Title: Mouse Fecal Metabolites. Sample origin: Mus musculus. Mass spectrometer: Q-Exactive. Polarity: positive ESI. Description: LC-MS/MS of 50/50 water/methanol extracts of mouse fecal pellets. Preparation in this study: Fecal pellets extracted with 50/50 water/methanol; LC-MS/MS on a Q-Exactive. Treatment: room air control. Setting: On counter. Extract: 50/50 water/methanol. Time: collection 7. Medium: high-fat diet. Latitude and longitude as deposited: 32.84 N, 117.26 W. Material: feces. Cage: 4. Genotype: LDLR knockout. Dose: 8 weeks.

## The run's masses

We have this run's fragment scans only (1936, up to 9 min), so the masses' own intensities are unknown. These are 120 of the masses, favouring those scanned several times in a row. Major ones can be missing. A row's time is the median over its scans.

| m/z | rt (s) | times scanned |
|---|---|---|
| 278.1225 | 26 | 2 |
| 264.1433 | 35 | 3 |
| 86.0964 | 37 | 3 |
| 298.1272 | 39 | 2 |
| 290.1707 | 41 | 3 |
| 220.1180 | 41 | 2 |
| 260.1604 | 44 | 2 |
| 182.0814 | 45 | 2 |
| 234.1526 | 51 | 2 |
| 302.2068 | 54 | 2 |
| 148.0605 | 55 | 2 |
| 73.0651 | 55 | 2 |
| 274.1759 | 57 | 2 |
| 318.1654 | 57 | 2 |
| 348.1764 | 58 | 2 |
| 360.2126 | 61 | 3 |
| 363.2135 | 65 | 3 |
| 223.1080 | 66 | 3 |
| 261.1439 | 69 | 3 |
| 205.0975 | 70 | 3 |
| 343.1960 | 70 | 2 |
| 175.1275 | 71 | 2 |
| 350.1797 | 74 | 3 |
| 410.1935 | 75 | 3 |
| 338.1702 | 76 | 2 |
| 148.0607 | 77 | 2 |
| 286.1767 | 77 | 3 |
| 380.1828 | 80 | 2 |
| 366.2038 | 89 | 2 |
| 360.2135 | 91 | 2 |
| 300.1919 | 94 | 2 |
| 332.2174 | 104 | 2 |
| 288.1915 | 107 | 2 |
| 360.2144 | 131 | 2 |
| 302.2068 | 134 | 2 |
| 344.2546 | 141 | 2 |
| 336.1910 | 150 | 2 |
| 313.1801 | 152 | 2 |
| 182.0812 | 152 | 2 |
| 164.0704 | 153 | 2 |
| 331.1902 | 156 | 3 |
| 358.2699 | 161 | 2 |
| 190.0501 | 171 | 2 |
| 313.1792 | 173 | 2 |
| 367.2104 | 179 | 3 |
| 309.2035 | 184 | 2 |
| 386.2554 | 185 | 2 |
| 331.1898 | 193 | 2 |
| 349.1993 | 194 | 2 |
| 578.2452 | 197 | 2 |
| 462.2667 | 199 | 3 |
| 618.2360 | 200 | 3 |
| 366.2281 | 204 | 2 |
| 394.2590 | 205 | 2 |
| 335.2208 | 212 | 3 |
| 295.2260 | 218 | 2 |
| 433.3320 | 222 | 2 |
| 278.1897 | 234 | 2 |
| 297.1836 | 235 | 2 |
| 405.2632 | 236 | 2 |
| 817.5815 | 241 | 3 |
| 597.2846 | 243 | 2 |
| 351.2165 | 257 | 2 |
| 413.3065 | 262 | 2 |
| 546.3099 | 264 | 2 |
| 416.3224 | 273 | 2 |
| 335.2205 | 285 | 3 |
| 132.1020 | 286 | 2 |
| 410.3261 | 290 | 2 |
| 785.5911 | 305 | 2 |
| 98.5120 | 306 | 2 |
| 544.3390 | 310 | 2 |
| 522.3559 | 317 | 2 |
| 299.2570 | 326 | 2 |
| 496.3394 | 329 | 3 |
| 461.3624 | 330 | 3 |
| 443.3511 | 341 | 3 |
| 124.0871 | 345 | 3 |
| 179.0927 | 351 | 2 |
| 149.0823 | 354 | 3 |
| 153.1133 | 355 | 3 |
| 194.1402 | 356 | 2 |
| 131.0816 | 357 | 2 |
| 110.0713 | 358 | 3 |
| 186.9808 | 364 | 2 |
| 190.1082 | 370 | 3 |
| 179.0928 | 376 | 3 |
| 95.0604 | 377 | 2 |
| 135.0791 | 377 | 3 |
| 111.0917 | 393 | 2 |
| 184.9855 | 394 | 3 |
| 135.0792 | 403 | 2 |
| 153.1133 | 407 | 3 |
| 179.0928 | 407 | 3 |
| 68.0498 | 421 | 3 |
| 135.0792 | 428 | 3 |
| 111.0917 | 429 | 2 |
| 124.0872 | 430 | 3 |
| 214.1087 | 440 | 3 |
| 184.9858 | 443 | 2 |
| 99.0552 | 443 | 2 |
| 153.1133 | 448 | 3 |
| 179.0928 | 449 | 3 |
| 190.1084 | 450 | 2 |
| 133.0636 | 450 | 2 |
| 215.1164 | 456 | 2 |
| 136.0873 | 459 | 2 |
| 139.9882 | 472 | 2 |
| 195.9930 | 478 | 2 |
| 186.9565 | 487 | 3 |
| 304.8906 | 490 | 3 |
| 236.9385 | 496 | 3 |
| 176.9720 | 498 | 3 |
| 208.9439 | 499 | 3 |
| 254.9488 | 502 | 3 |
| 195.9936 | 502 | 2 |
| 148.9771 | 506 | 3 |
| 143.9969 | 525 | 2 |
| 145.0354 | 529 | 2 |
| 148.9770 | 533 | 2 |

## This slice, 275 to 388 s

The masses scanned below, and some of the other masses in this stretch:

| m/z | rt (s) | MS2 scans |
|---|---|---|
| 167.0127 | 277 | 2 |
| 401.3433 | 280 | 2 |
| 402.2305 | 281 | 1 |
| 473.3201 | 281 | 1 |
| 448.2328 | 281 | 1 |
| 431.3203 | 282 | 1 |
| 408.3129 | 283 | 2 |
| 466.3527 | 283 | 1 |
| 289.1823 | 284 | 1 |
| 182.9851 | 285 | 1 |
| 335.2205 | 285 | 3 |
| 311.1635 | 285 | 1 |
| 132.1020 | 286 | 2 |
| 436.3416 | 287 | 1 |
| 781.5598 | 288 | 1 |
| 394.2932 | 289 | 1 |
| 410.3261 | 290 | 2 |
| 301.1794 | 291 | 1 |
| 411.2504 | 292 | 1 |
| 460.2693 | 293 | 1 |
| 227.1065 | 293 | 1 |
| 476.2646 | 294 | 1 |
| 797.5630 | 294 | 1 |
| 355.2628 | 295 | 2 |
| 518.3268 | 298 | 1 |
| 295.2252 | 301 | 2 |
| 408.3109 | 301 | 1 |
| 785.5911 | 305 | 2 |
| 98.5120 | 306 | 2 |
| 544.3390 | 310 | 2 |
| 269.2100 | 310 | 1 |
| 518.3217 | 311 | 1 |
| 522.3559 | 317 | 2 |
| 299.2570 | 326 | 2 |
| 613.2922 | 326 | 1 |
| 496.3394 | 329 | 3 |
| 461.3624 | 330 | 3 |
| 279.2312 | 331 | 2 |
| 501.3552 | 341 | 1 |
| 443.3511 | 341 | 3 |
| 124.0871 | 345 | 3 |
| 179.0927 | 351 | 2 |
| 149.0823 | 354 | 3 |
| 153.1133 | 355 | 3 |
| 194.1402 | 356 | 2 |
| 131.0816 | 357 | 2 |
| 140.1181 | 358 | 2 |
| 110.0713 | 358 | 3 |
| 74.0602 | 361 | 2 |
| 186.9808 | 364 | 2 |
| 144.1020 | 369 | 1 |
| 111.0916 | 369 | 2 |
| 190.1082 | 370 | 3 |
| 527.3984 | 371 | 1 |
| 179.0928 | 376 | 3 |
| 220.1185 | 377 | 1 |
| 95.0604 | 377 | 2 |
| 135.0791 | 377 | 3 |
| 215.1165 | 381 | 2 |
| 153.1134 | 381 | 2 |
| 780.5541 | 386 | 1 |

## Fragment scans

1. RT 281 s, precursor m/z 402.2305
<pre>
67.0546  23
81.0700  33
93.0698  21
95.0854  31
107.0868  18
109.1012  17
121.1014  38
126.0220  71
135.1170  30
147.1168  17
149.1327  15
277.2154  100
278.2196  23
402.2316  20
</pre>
Tentatively the lipid FA 18:3;O amide of taurine (C20H35NO5S, [M+H]+).
Assigned peaks:
- 67.0546: C5H7+
- 81.0700: C6H9+
- 93.0698: C7H9+
- 95.0854: C7H11+
- 109.1012: C8H13+
- 121.1014: C9H13+
- 126.0220: C2H8NO3S+
- 135.1170: C10H15+
- 147.1168: C11H15+
- 149.1327: C11H17+
- 277.2154: C18H29O2+
- 402.2316: C20H36NO5S+ (precursor)

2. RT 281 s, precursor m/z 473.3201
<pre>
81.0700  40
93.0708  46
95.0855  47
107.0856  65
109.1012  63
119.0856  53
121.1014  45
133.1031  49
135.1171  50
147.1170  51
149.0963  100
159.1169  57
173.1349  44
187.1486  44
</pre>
[M+Na]+ of C27H46O5; best candidate, uncertain: trihydroxycholestanoic acid, CC(CCCC(C)C1CCC2C3C(O)CC4CC(O)CCC4(C)C3CC(O)C12C)C(=O)O. Class: Steroids and steroid derivatives. Another ion of the same compound would help confirm this.
Assigned peaks:
- 81.0700: C6H9+
- 93.0708: C7H9+
- 95.0855: C7H11+
- 107.0856: C8H11+
- 109.1012: C8H13+
- 119.0856: C9H11+
- 121.1014: C9H13+
- 135.1171: C10H15+
- 147.1170: C11H15+
- 149.0963: C10H13O+
- 159.1169: C12H15+
- 187.1486: C14H19+

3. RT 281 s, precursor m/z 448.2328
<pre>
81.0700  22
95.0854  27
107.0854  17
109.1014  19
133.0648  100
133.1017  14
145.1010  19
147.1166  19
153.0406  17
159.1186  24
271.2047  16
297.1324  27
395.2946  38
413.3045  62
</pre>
Tentative composition C24H34NO7+. Another ion of the same compound would help confirm this.
Assigned peaks:
- 81.0700: C6H9+
- 95.0854: C7H11+
- 107.0854: C8H11+
- 109.1014: C8H13+
- 133.0648: C9H9O+
- 133.1017: C10H13+
- 145.1010: C11H13+
- 147.1166: C11H15+
- 153.0406: C4H9O6+
- 271.2047: C19H27O+
- 297.1324: C15H21O6+

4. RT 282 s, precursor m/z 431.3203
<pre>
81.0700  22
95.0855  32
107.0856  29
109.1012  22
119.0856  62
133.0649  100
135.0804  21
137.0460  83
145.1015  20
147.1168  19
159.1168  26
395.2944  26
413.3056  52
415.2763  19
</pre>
By mass alone: 159.1168 C12H15+, 147.1168 C11H15+, 145.1015 C11H13+, 119.0856 C9H11+, 109.1012 C8H13+, 107.0856 C8H11+, 95.0855 C7H11+, 81.0700 C6H9+. No confident formula. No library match.

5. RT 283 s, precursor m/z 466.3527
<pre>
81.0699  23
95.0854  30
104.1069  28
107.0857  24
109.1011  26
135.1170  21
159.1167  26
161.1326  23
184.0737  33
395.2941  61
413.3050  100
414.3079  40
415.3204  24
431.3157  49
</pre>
Precursor loses H2O + NH3 to 431.3157. Tentative formulas, best first: C27H48NO5+ 0.61. Assuming C27H48NO5+: fragment formulas: 431.3157 C27H43O4+, 413.3050 C27H41O3+, 395.2941 C27H39O2+, 161.1326 C12H17+, 159.1167 C12H15+, 135.1170 C10H15+, 109.1011 C8H13+, 107.0857 C8H11+, 104.1069 C5H14NO+, 95.0854 C7H11+, 81.0699 C6H9+. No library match.

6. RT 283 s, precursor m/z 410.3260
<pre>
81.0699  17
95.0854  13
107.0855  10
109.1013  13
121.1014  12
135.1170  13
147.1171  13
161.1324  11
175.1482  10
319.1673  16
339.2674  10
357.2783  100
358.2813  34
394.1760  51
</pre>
Likely Deoxycholic acid, CC(CCC(=O)O)C1CCC2C3CCC4CC(O)CCC4(C)C3CC(O)C12C or a close isomer (C24H40O4, [M+NH4]+). Class: Steroids and steroid derivatives.
Assigned peaks:
- 81.0699: C6H9+
- 95.0854: C7H11+
- 107.0855: C8H11+
- 109.1013: C8H13+
- 121.1014: C9H13+
- 135.1170: C10H15+
- 147.1171: C11H15+
- 161.1324: C12H17+
- 175.1482: C13H19+
- 339.2674: C24H35O+
- 357.2783: C24H37O2+ (loss of 2 H2O + NH3)
Structure candidates for C24H40O4 [M+NH4]+, most likely first:
- Deoxycholic acid, CC(CCC(=O)O)C1CCC2C3CCC4CC(O)CCC4(C)C3CC(O)C12C: 0.40
- Hyodeoxycholic acid, CC(CCC(=O)O)C1CCC2C3CC(O)C4CC(O)CCC4(C)C3CCC12C: 0.08
- ChenoDeoxyCholic acid, CC(CCC(=O)O)C1CCC2C3C(O)CC4CC(O)CCC4(C)C3CCC12C: 0.08
- CC(CCC(=O)O)C1CCC2C3CCC4CC(O)CCC4(C)C3C(O)CC12C: 0.04
- 11beta,12beta-Dihydroxy-5beta-cholan-24-oic Acid, CC(CCC(=O)O)C1CCC2C3CCC4CCCCC4(C)C3C(O)C(O)C12C: 0.04
- not listed: 0.36

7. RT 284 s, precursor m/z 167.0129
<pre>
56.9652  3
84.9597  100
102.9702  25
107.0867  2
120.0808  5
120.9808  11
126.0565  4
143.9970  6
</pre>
Likely inorganic or metal-containing ion.

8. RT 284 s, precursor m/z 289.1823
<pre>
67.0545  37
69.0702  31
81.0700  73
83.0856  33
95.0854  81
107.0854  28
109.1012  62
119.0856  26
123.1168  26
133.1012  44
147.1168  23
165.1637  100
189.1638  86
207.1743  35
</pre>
Tentative formulas, best first: C15H29O3S+ 0.52. Assuming C15H29O3S+: peaks explained: 207.1743 C14H23O+, 189.1638 C14H21+, 165.1637 C12H21+, 147.1168 C11H15+, 133.1012 C10H13+, 123.1168 C9H15+, 119.0856 C9H11+, 109.1012 C8H13+, 107.0854 C8H11+, 95.0854 C7H11+, 83.0856 C6H11+, 81.0700 C6H9+, 69.0702 C5H9+, 67.0545 C5H7+. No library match.

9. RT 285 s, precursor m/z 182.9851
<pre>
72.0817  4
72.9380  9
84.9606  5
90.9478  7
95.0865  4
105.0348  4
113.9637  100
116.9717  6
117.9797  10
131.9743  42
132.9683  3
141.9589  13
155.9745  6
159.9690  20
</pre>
Likely inorganic or metal-containing ion.

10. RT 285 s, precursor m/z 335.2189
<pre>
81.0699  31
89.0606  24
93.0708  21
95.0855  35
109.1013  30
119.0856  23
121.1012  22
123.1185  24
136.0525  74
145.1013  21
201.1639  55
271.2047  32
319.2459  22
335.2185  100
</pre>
Precursor loses CH2O2 + H2O to 271.2047. By mass alone: 121.1012 C9H13+, 119.0856 C9H11+, 109.1013 C8H13+, 95.0855 C7H11+, 93.0708 C7H9+, 89.0606 C4H9O2+, 81.0699 C6H9+. No confident formula. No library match.

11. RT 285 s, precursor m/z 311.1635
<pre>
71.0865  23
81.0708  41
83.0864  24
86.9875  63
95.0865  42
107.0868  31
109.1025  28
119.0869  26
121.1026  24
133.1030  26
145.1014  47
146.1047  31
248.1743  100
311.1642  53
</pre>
Tentative composition C18H24NaO3+. Another ion of the same compound would help confirm this.

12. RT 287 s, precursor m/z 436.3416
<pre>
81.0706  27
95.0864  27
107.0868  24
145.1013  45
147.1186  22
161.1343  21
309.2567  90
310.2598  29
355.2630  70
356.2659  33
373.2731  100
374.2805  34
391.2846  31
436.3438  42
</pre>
Likely formula C26H42O4 ([M+NH4]+, ion C26H46NO4+). Class: Steroids and steroid derivatives.
Assigned peaks:
- 81.0706: C6H9+
- 95.0864: C7H11+
- 145.1013: C11H13+
- 309.2567: C23H33+
- 355.2630: C24H35O2+
- 373.2731: C24H37O3+
- 374.2805: C24H38O3+•
- 391.2846: C24H39O4+ (loss of C2H7N)
- 436.3438: C26H46NO4+ (precursor)
Structure candidates for C26H42O4 [M+NH4]+, most likely first:
- CCOC(=O)CCC(C)C1CCC2C3CCC4CC(O)CCC4(C)C3CC(=O)C12C (in silico): 0.13
- COC(=O)CCC(C)C1CCC2C3CCC4CC(OC)CCC4(C)C3CC(=O)C12C: 0.06
- not listed: 0.81

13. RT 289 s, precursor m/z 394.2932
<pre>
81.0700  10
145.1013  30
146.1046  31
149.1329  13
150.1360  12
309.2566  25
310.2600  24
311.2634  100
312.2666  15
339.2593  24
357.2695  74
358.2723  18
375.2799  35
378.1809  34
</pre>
Tentative composition C23H40NO4+. A better scan would help confirm this.

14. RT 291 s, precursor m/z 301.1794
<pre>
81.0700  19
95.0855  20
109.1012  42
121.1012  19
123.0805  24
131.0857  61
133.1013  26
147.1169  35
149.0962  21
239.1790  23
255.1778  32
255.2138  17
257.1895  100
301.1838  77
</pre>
Precursor loses CO2 to 257.1895. Tentative formulas, best first: C19H25O3+ 0.82. Assuming C19H25O3+: assigned ions: 257.1895 C18H25O+, 239.1790 C18H23+, 149.0962 C10H13O+, 147.1169 C11H15+, 133.1013 C10H13+, 131.0857 C10H11+, 123.0805 C8H11O+, 121.1012 C9H13+, 109.1012 C8H13+, 95.0855 C7H11+, 81.0700 C6H9+. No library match. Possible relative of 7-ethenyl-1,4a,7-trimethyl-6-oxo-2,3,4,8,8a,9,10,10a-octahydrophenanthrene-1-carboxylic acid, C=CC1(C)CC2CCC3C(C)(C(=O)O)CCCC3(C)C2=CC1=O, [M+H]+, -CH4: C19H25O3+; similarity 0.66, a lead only.

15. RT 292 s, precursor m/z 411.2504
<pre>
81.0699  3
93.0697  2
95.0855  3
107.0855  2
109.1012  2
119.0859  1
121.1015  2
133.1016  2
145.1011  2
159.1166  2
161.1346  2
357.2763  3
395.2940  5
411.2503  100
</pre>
Likely formula C24H36O4 ([M+Na]+, ion C24H36NaO4+).
Assigned peaks:
- 81.0699: C6H9+
- 93.0697: C7H9+
- 95.0855: C7H11+
- 107.0855: C8H11+
- 109.1012: C8H13+
- 119.0859: C9H11+
- 121.1015: C9H13+
- 133.1016: C10H13+
- 145.1011: C11H13+
- 159.1166: C12H15+
- 411.2503: C24H36NaO4+ (precursor)

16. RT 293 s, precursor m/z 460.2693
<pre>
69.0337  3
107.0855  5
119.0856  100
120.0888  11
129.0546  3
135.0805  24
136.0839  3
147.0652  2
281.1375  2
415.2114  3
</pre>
By mass alone: 119.0856 C9H11+. No confident formula. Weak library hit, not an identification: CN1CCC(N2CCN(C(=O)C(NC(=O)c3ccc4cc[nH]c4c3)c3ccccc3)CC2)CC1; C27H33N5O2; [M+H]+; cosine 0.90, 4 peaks.

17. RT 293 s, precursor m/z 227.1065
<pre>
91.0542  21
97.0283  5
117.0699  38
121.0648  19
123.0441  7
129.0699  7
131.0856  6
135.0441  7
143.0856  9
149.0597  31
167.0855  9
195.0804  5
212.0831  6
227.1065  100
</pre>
[M+H]+ of C15H14O2; best candidate, uncertain: Pinosylvin methyl ether, COc1cc(O)cc(C=Cc2ccccc2)c1.
Assigned peaks:
- 91.0542: C7H7+
- 97.0283: C5H5O2+
- 117.0699: C9H9+
- 121.0648: C8H9O+
- 123.0441: C7H7O2+
- 129.0699: C10H9+ (loss of C5H6O2)
- 131.0856: C10H11+ (loss of C5H4O2)
- 135.0441: C8H7O2+ (loss of C7H8)
- 143.0856: C11H11+ (loss of C4H4O2)
- 149.0597: C9H9O2+ (loss of C6H6)
- 167.0855: C13H11+ (loss of C2H4O2)
- 195.0804: C14H11O+ (loss of CH4O)
- 212.0831: C14H12O2+•
- 227.1065: C15H15O2+ (precursor)
Structure candidates for C15H14O2 [M+H]+, most likely first:
- Pinosylvin methyl ether, COc1cc(O)cc(C=Cc2ccccc2)c1: 0.65
- C=C1C(OC)=CC(=O)C1C=Cc1ccccc1: 0.04
- 5-methoxy-2-[(E)-2-phenylethenyl]phenol, COc1ccc(C=Cc2ccccc2)c(O)c1: 0.03
- not listed: 0.28

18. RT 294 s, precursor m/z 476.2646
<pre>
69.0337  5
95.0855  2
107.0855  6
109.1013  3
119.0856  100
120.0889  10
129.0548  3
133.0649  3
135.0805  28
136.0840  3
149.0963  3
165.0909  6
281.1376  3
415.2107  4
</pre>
By mass alone: 119.0856 C9H11+, 107.0855 C8H11+. No confident formula. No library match.

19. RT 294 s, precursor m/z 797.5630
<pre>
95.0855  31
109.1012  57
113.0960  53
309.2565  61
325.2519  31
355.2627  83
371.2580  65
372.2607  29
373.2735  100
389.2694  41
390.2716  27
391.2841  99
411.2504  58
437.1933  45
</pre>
By mass alone: 109.1012 C8H13+, 95.0855 C7H11+. No confident formula. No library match.

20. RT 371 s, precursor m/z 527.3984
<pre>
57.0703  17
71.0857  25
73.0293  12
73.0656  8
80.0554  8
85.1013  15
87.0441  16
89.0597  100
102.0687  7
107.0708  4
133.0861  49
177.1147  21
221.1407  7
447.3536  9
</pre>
By mass alone: 89.0597 C4H9O2+, 87.0441 C4H7O2+, 85.1013 C6H13+, 73.0656 C4H9O+, 73.0293 C3H5O2+, 71.0857 C5H11+, 57.0703 C4H9+. No confident formula. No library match.

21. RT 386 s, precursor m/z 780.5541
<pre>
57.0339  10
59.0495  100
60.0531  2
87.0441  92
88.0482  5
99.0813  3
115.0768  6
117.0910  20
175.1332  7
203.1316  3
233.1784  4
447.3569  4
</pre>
By mass alone: 87.0441 C4H7O2+, 59.0495 C3H7O+, 57.0339 C3H5O+. No confident formula. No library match.

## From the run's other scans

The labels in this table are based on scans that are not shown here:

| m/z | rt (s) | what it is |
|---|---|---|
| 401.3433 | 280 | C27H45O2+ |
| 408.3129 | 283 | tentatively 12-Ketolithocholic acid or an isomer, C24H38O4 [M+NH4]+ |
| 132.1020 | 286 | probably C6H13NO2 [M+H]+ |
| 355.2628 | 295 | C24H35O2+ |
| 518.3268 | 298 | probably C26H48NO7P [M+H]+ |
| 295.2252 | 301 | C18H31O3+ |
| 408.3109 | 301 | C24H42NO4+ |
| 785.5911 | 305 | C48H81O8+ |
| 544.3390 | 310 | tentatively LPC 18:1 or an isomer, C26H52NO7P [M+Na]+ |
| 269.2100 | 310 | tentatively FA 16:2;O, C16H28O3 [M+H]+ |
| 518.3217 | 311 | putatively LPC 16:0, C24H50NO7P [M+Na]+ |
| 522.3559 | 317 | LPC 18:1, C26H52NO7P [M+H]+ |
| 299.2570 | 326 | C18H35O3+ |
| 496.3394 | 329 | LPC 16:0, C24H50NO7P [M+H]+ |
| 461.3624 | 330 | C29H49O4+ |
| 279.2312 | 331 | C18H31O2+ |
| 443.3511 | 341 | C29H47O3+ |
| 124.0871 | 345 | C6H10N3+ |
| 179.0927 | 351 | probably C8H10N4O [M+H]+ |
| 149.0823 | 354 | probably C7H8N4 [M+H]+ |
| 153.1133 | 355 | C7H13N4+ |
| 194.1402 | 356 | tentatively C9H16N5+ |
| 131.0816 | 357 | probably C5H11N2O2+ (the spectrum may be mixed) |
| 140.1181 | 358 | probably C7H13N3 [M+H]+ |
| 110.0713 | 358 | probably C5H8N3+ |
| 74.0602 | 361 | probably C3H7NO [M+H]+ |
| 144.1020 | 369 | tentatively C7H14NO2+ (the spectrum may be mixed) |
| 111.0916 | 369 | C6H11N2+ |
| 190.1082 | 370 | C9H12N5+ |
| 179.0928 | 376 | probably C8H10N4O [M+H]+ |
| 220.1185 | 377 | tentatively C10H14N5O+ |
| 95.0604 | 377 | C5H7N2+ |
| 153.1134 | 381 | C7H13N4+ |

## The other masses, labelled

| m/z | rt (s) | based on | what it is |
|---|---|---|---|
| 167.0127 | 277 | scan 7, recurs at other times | probably an inorganic or metal-containing ion (perhaps background, or a peak's tail) |
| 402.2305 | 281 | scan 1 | tentatively FA 18:3;O amide of taurine, C20H35NO5S [M+H]+ |
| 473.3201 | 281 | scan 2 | tentatively trihydroxycholestanoic acid, C27H46O5 [M+Na]+ |
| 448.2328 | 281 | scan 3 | tentatively C24H34NO7+ |
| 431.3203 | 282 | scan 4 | not assigned |
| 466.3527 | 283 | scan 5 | not assigned |
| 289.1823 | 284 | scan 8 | not assigned |
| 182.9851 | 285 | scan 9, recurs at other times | probably an inorganic or metal-containing ion (perhaps background, or a peak's tail) |
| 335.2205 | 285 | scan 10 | not assigned |
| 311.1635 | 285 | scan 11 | tentatively C18H24NaO3+ |
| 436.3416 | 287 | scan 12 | probably C26H42O4 [M+NH4]+ |
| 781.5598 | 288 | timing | probably [2M+H]+ of the molecule that gives 408.3129 (tentatively 12-Ketolithocholic acid or an isomer) |
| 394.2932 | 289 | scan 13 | tentatively C23H40NO4+ |
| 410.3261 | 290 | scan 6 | likely Deoxycholic acid or an isomer, C24H40O4 [M+NH4]+ |
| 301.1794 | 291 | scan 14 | not assigned |
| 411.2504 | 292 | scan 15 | probably C24H36O4 [M+Na]+ |
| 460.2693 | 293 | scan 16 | not assigned |
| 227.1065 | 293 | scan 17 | tentatively Pinosylvin methyl ether, C15H14O2 [M+H]+ |
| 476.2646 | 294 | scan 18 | not assigned |
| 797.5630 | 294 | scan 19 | not assigned |
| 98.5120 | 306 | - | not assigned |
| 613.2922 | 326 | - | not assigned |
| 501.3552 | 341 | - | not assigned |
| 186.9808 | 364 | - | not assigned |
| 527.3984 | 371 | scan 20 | not assigned |
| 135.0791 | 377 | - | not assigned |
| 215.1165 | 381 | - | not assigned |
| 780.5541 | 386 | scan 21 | not assigned |

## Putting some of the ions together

- At 283 s, 2 masses probably come from one molecule, tentatively 12-Ketolithocholic acid or an isomer (C24H38O4): 408.3129 [M+NH4]+ and 781.5598 [2M+H]+.